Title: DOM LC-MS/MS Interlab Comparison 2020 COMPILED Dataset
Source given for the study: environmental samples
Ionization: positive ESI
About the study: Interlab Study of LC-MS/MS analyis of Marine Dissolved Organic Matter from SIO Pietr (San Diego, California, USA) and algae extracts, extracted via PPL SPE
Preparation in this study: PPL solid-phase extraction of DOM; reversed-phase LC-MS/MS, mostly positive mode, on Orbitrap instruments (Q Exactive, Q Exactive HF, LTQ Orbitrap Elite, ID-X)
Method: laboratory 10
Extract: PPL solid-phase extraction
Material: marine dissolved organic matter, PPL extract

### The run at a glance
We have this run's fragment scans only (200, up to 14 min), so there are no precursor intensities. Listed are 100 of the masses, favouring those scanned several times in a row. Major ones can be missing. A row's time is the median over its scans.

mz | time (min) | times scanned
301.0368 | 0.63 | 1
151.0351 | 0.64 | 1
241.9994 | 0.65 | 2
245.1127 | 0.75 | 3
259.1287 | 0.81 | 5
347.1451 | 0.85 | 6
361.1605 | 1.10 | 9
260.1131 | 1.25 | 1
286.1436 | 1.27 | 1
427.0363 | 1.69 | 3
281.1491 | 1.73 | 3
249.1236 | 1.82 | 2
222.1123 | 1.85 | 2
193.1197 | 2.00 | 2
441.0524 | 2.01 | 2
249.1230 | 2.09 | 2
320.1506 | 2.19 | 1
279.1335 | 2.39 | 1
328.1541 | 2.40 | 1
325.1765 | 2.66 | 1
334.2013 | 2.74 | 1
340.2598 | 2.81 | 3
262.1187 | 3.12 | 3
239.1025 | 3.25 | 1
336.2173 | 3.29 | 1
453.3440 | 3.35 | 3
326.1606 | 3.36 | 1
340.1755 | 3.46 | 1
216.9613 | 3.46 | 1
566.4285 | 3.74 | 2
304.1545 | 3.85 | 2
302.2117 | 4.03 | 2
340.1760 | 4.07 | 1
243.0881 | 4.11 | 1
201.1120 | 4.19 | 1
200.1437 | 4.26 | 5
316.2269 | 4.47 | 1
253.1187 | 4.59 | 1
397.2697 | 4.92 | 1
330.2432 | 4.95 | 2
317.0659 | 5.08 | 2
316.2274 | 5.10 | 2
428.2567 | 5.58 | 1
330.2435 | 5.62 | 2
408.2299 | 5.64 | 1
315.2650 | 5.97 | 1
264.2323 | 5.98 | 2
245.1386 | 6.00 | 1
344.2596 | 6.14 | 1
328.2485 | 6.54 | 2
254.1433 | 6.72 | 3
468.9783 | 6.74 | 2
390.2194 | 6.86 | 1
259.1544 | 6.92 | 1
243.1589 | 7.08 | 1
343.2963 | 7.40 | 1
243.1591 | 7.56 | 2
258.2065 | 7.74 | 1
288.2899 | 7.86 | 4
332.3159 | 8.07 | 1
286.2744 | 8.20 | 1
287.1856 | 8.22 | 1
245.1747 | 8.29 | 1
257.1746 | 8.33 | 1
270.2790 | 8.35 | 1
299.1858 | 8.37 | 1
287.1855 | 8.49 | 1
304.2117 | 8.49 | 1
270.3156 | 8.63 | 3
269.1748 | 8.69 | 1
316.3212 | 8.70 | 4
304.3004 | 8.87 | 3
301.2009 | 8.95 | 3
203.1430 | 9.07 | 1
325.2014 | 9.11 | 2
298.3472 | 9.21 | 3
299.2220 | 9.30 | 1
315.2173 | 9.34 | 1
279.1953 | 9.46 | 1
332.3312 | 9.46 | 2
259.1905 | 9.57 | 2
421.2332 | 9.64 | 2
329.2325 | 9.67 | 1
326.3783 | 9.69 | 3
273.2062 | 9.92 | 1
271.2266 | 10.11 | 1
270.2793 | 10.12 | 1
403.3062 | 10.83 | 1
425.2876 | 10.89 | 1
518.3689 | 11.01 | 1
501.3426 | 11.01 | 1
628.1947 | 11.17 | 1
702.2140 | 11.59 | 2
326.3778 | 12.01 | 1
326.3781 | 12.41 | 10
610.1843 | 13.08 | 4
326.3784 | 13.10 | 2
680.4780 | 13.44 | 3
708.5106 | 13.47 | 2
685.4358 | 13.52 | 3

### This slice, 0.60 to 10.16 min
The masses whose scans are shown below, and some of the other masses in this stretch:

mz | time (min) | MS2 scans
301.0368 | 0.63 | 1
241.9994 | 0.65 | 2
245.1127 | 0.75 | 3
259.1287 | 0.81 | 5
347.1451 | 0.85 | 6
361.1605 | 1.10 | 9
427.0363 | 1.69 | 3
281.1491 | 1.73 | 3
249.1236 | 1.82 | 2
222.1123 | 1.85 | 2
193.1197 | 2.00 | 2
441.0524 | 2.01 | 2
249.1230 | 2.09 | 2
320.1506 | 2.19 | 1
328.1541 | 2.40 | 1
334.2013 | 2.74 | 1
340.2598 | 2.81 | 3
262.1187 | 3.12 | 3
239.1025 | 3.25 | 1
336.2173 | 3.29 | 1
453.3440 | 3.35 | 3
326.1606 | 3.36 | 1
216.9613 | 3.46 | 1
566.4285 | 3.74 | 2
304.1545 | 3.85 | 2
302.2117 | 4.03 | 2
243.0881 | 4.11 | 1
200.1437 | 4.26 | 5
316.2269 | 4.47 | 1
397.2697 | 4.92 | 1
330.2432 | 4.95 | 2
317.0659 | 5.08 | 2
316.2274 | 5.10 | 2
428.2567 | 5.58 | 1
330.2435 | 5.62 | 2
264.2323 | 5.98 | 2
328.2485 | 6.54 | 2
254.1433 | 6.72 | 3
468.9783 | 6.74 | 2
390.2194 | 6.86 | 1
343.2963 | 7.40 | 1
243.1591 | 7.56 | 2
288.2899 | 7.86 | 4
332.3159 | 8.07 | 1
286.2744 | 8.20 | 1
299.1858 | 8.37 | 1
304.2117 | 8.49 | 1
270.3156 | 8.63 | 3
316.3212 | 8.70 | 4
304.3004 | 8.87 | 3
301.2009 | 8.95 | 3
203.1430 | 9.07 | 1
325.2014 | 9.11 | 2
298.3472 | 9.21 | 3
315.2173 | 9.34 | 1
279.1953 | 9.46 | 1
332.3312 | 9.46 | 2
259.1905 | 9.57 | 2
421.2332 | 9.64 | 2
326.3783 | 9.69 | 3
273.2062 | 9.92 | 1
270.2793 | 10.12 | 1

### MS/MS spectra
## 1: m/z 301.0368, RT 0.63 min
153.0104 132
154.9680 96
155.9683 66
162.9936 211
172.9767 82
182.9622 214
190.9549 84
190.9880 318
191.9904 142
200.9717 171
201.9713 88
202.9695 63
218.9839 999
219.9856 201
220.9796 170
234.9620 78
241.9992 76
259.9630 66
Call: Likely inorganic or metal-containing ion.

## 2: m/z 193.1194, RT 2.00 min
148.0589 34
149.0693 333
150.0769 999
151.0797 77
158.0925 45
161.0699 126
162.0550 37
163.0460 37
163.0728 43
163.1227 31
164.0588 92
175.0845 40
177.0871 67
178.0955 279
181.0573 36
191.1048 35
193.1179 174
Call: Likely formula C8H12N6 ([M+H]+, ion C8H13N6+).
Fragment ions:
- 149.0693: C6H7N5+•
- 150.0769: C6H8N5+ (loss of C2H5N)
- 161.0699: C7H7N5+•
- 163.0728: C6H7N6+ (loss of C2H6)
- 178.0955: C7H10N6+•
- 193.1179: C8H13N6+ precursor

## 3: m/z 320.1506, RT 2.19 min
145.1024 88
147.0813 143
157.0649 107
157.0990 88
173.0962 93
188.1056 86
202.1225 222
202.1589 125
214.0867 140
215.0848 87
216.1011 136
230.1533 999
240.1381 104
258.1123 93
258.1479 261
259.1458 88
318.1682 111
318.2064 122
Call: Unassigned.

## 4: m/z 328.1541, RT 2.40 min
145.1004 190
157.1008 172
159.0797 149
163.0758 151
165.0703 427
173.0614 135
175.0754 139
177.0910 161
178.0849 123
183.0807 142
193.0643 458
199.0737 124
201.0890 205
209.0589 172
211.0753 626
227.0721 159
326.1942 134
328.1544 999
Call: Tentatively 6-Monoacetylmorphine, CC(=O)OC1C=CC2C3Cc4ccc(O)c5c4C2(CCN3C)C1O5 or a related isomer (C19H21NO4, [M+H]+).
Fragment ions:
- 145.1004: C11H13+
- 157.1008: C12H13+
- 159.0797: C11H11O+
- 163.0758: C10H11O2+
- 165.0703: C13H9+
- 175.0754: C11H11O2+
- 177.0910: C11H13O2+
- 183.0807: C13H11O+
- 193.0643: C14H9O+
- 209.0589: C14H9O2+
- 211.0753: C14H11O2+
- 227.0721: C17H9N+•
- 328.1544: C19H22NO4+ precursor
Chance of each structure for C19H21NO4 [M+H]+:
- 35% 6-Monoacetylmorphine, CC(=O)OC1C=CC2C3Cc4ccc(O)c5c4C2(CCN3C)C1O5
- 23% 3-Monoacetylmorphine, CC(=O)Oc1ccc2c3c1OC1C(O)C=CC4C(C2)N(C)CCC341
- 42% not listed

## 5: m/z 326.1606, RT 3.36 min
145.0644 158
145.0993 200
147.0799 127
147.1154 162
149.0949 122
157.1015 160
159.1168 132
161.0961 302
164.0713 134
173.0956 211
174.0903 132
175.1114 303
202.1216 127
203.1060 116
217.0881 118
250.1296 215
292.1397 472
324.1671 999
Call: Likely metal adduct ion.

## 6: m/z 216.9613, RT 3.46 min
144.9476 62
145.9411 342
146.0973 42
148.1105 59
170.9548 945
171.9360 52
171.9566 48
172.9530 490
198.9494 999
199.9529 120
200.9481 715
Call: Likely formula C6H5BrN2O2 ([M+H]+, ion C6H6BrN2O2+).
Fragment ions:
- 170.9548: C5H4BrN2+ (loss of CH2O2)
- 198.9494: C6H4BrN2O+ (loss of H2O)
Chance of each structure for C6H5BrN2O2 [M+H]+:
- 12% 2-amino-5-bromopyridine-3-carboxylic acid, Nc1ncc(Br)cc1C(=O)O
- 88% not listed

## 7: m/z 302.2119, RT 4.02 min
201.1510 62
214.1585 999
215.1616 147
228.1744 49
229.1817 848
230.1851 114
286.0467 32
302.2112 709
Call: Best ion formula, uncertain: C19H28NO2+.
Fragment ions:
- 214.1585: C15H20N+ (loss of C4H8O2)
- 228.1744: C16H22N+ (loss of C3H6O2)
- 229.1817: C16H23N+•
- 302.2112: C19H28NO2+ precursor

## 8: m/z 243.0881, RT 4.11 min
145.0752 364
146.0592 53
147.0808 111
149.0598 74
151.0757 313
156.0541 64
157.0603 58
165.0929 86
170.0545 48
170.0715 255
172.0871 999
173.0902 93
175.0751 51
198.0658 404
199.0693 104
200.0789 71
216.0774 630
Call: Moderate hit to lumichrome, Cc1cc2nc3nc(O)nc(O)c3nc2cc1C; C12H10N4O2 as [M+H]+. The formula is firmer than the structure.
Fragment ions:
- 145.0752: C9H9N2+ (loss of C3H2N2O2)
- 170.0715: C10H8N3+ (loss of C2H3NO2)
- 172.0871: C10H10N3+ (loss of C2HNO2)
- 198.0658: C11H8N3O+ (loss of CH3NO)
- 216.0774: C11H10N3O2+ (loss of HCN)

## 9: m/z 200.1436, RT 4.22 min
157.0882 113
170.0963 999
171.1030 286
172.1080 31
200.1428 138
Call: Likely formula C14H17N ([M+H]+, ion C14H18N+). Class: Quinolines and derivatives.
Fragment ions:
- 157.0882: C11H11N+•
- 170.0963: C12H12N+ (loss of C2H6)
- 200.1428: C14H18N+ precursor

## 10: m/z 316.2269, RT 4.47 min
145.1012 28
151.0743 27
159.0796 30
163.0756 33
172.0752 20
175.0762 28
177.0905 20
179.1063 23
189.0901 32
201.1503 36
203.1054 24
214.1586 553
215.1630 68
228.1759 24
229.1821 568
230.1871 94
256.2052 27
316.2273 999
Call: The ion is C20H30NO2+.
Fragment ions:
- 145.1012: C11H13+
- 159.0796: C11H11O+
- 163.0756: C10H11O2+
- 175.0762: C11H11O2+
- 179.1063: C11H15O2+
- 189.0901: C12H13O2+
- 214.1586: C15H20N+
- 229.1821: C16H23N+•
- 256.2052: C18H26N+ (loss of C2H4O2)
- 316.2273: C20H30NO2+ precursor

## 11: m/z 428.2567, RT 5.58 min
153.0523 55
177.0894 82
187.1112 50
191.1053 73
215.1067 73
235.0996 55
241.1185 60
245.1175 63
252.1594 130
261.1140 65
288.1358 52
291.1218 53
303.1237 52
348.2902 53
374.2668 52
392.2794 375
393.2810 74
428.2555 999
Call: Mass differences fit HCl to 392.2794, HPO3 to 348.2902.

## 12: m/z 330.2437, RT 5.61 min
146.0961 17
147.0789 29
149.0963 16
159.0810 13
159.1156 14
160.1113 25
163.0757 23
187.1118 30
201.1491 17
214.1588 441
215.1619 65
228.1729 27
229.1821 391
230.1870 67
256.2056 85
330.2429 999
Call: Tentative formulas, best first: C21H32NO2+, score 0.50.

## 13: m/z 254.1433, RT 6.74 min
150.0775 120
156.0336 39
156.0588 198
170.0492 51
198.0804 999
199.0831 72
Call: Putatively Irgarol (C11H19N5S, [M+H]+): CSc1nc(NC2CC2)nc(NC(C)(C)C)n1.
Fragment ions:
- 150.0775: C6H8N5+
- 156.0588: C6H10N3S+ (loss of C5H10N2)
- 170.0492: C5H8N5S+ (loss of C6H12)
- 198.0804: C7H12N5S+ (*Nc1nc(NC2CC2)nc(SC)n1)

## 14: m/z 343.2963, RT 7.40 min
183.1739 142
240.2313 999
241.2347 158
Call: The ion is C19H39N2O3+. Class: Carboxylic acids and derivatives.
Fragment ions:
- 183.1739: C12H23O+
- 240.2313: C15H30NO+

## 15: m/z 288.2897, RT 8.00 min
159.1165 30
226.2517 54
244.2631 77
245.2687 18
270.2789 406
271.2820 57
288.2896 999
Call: The ion is C17H38NO2+.
Fragment ions:
- 244.2631: C15H34NO+ (loss of C2H4O)
- 270.2789: C17H36NO+ (loss of H2O)
- 288.2896: C17H38NO2+ precursor
Chance of each structure for C17H37NO2 [M+H]+:
- 34% 1-[1-hydroxyethyl(tridecyl)amino]ethanol, CCCCCCCCCCCCCN(C(C)O)C(C)O
- 66% not listed

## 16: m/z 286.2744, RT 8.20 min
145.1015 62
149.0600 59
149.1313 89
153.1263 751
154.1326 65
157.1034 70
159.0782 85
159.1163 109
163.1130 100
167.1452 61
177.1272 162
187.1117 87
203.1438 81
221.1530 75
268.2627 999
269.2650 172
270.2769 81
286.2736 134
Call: The ion is C17H36NO2+.

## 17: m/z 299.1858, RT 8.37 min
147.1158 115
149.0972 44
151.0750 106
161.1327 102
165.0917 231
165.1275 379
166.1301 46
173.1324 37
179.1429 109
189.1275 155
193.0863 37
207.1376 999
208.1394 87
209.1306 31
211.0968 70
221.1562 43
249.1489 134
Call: Likely formula C16H26O5 ([M+H]+, ion C16H27O5+).
Fragment ions:
- 149.0972: C10H13O+
- 151.0750: C9H11O2+
- 161.1327: C12H17+
- 165.0917: C10H13O2+
- 165.1275: C11H17O+
- 179.1429: C12H19O+
- 189.1275: C13H17O+
- 207.1376: C13H19O2+ (loss of C3H8O3)
- 211.0968: C11H15O4+ (loss of C5H12O)
- 249.1489: C15H21O3+

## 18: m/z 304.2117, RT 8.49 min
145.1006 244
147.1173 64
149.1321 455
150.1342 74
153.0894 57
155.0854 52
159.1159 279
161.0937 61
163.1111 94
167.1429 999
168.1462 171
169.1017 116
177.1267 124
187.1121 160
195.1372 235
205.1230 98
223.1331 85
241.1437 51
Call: Likely formula C15H26O5 ([M+NH4]+, ion C15H30NO5+).
Fragment ions:
- 145.1006: C11H13+
- 147.1173: C11H15+
- 149.1321: C11H17+
- 155.0854: C12H11+
- 163.1111: C11H15O+
- 167.1429: C11H19O+
- 177.1267: C12H17O+
- 187.1121: C13H15O+
- 195.1372: C12H19O2+
- 205.1230: C13H17O2+
- 223.1331: C13H19O3+
- 241.1437: C13H21O4+

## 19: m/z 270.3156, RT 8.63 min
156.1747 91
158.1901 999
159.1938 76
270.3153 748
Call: [M]+ of C18H40N, probably Dimethyldioctylammonium, CCCCCCCC[N+](C)(C)CCCCCCCC. Class: Organonitrogen compounds.
Fragment ions:
- 156.1747: C10H22N+
- 158.1901: C10H24N+
- 270.3153: C18H40N+ precursor
Chance of each structure for C18H40N [M]+:
- 83% Dimethyldioctylammonium, CCCCCCCC[N+](C)(C)CCCCCCCC
- 17% not listed

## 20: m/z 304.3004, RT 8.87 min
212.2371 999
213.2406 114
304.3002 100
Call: [M]+ of C21H38N: Benzododecinium, CCCCCCCCCCCC[N+](C)(C)Cc1ccccc1, or an isomer much like it.
Fragment ions:
- 212.2371: C14H30N+ (loss of C7H8)
- 304.3002: C21H38N+ precursor

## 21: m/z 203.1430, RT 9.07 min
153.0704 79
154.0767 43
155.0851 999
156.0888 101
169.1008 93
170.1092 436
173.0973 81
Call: The ion is C14H19O+.
Fragment ions:
- 155.0851: C12H11+
- 169.1008: C13H13+
- 170.1092: C13H14+•

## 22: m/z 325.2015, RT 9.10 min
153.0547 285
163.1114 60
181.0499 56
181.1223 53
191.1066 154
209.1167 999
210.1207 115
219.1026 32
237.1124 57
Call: Likely formula C18H28O5 ([M+H]+, ion C18H29O5+).
Fragment ions:
- 153.0547: C8H9O3+
- 163.1114: C11H15O+
- 181.0499: C9H9O4+
- 181.1223: C11H17O2+
- 191.1066: C12H15O2+
- 209.1167: C12H17O3+
- 237.1124: C13H17O4+ (loss of C5H12O)

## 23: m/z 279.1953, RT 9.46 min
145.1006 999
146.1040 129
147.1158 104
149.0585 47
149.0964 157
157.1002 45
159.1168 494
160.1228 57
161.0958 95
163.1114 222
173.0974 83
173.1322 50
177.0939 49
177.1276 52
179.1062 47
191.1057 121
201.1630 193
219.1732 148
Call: The ion is C17H27O3+.
Fragment ions:
- 145.1006: C11H13+
- 149.0964: C10H13O+
- 159.1168: C12H15+
- 161.0958: C11H13O+
- 163.1114: C11H15O+
- 173.1322: C13H17+
- 177.1276: C12H17O+
- 179.1062: C11H15O2+
- 201.1630: C15H21+ (loss of C2H6O3)

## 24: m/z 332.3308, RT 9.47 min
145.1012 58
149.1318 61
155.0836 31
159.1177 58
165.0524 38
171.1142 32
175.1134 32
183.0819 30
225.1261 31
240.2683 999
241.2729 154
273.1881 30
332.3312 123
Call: [M]+ of C23H42N: Benzyl-dimethyl-tetradecylammonium, CCCCCCCCCCCCCC[N+](C)(C)Cc1ccccc1, or an isomer much like it. Class: Benzene and substituted derivatives.
Fragment ions:
- 145.1012: C11H13+
- 149.1318: C11H17+
- 159.1177: C12H15+
- 240.2683: C16H34N+ (loss of C7H8)
- 332.3312: C23H42N+ precursor
Chance of each structure for C23H42N [M]+:
- 39% Benzyl-dimethyl-tetradecylammonium, CCCCCCCCCCCCCC[N+](C)(C)Cc1ccccc1
- 61% not listed

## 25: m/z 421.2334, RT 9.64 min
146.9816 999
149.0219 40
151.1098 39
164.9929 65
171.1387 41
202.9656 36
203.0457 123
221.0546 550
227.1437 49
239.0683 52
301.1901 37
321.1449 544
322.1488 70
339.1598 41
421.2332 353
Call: Likely formula C18H39O7P ([M+Na]+, ion C18H39NaO7P+).
Fragment ions:
- 146.9816: C2H5NaO4P+
- 164.9929: C2H7NaO5P+
- 171.1387: C10H19O2+
- 221.0546: C6H15NaO5P+
- 227.1437: C16H19O+
- 239.0683: C8H16O6P+
- 321.1449: C12H27NaO6P+
- 421.2332: C18H39NaO7P+ precursor
Chance of each structure for C18H39O7P [M+Na]+:
- 17% Tri(butoxyethyl)phosphate, CCCCOCCOP(=O)(OCCOCCCC)OCCOCCCC
- 83% not listed

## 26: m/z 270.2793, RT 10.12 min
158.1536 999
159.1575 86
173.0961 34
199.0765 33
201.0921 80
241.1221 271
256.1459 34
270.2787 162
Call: The ion is C17H36NO+.
Fragment ions:
- 158.1536: C9H20NO+
- 270.2787: C17H36NO+ precursor

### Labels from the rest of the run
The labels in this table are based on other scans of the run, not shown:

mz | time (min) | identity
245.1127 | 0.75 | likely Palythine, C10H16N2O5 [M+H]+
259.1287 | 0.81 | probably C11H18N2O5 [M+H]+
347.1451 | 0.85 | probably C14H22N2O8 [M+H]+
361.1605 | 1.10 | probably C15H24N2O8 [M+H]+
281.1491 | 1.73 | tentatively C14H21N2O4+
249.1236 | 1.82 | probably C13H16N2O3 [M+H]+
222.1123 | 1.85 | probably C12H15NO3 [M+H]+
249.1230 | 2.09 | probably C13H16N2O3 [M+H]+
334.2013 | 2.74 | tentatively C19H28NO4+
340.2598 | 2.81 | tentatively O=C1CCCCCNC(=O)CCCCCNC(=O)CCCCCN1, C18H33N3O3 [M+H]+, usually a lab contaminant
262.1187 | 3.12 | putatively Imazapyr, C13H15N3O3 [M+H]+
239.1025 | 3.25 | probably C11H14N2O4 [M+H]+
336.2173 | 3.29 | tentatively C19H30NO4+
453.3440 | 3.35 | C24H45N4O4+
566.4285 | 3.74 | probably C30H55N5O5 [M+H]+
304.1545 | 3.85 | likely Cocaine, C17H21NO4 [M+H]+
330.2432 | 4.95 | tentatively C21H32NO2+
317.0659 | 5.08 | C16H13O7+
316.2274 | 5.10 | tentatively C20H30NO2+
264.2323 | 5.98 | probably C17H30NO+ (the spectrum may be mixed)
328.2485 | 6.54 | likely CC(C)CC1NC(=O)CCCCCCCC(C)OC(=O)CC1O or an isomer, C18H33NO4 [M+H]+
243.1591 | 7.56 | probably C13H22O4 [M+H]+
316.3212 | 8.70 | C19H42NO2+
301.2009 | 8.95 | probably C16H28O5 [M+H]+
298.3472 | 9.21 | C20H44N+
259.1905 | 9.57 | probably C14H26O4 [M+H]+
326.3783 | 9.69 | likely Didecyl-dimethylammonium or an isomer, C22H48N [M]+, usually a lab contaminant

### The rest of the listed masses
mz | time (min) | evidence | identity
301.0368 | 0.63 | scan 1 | probably an inorganic or metal-containing ion
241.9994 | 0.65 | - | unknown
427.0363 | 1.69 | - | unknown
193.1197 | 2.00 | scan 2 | probably C8H12N6 [M+H]+
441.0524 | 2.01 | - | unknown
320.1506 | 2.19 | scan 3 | unknown
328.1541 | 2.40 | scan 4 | tentatively 6-Monoacetylmorphine or an isomer, C19H21NO4 [M+H]+
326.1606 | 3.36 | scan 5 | probably a metal adduct ion
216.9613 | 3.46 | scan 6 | probably C6H5BrN2O2 [M+H]+
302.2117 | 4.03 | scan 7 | tentatively C19H28NO2+
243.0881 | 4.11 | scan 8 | tentatively lumichrome or an isomer, C12H10N4O2 [M+H]+
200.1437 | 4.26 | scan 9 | probably C14H17N [M+H]+
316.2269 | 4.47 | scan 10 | C20H30NO2+
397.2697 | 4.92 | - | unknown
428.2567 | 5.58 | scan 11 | unknown
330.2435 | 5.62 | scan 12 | unknown
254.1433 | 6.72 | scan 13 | putatively Irgarol, C11H19N5S [M+H]+
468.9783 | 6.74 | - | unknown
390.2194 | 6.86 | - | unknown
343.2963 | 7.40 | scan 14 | C19H39N2O3+
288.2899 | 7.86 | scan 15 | C17H38NO2+
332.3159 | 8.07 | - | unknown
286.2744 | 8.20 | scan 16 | probably C17H36NO2+
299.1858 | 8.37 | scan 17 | probably C16H26O5 [M+H]+
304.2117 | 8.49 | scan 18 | probably C15H26O5 [M+NH4]+
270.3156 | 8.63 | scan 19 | likely Dimethyldioctylammonium, C18H40N [M]+, usually a lab contaminant
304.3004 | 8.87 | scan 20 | Benzododecinium or an isomer, C21H38N [M]+, usually a lab contaminant
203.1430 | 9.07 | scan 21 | C14H19O+
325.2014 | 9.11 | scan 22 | probably C18H28O5 [M+H]+
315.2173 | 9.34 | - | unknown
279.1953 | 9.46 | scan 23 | C17H27O3+
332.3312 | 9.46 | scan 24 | Benzyl-dimethyl-tetradecylammonium or an isomer, C23H42N [M]+, usually a lab contaminant
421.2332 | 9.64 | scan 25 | probably C18H39O7P [M+Na]+
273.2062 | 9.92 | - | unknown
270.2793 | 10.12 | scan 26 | C17H36NO+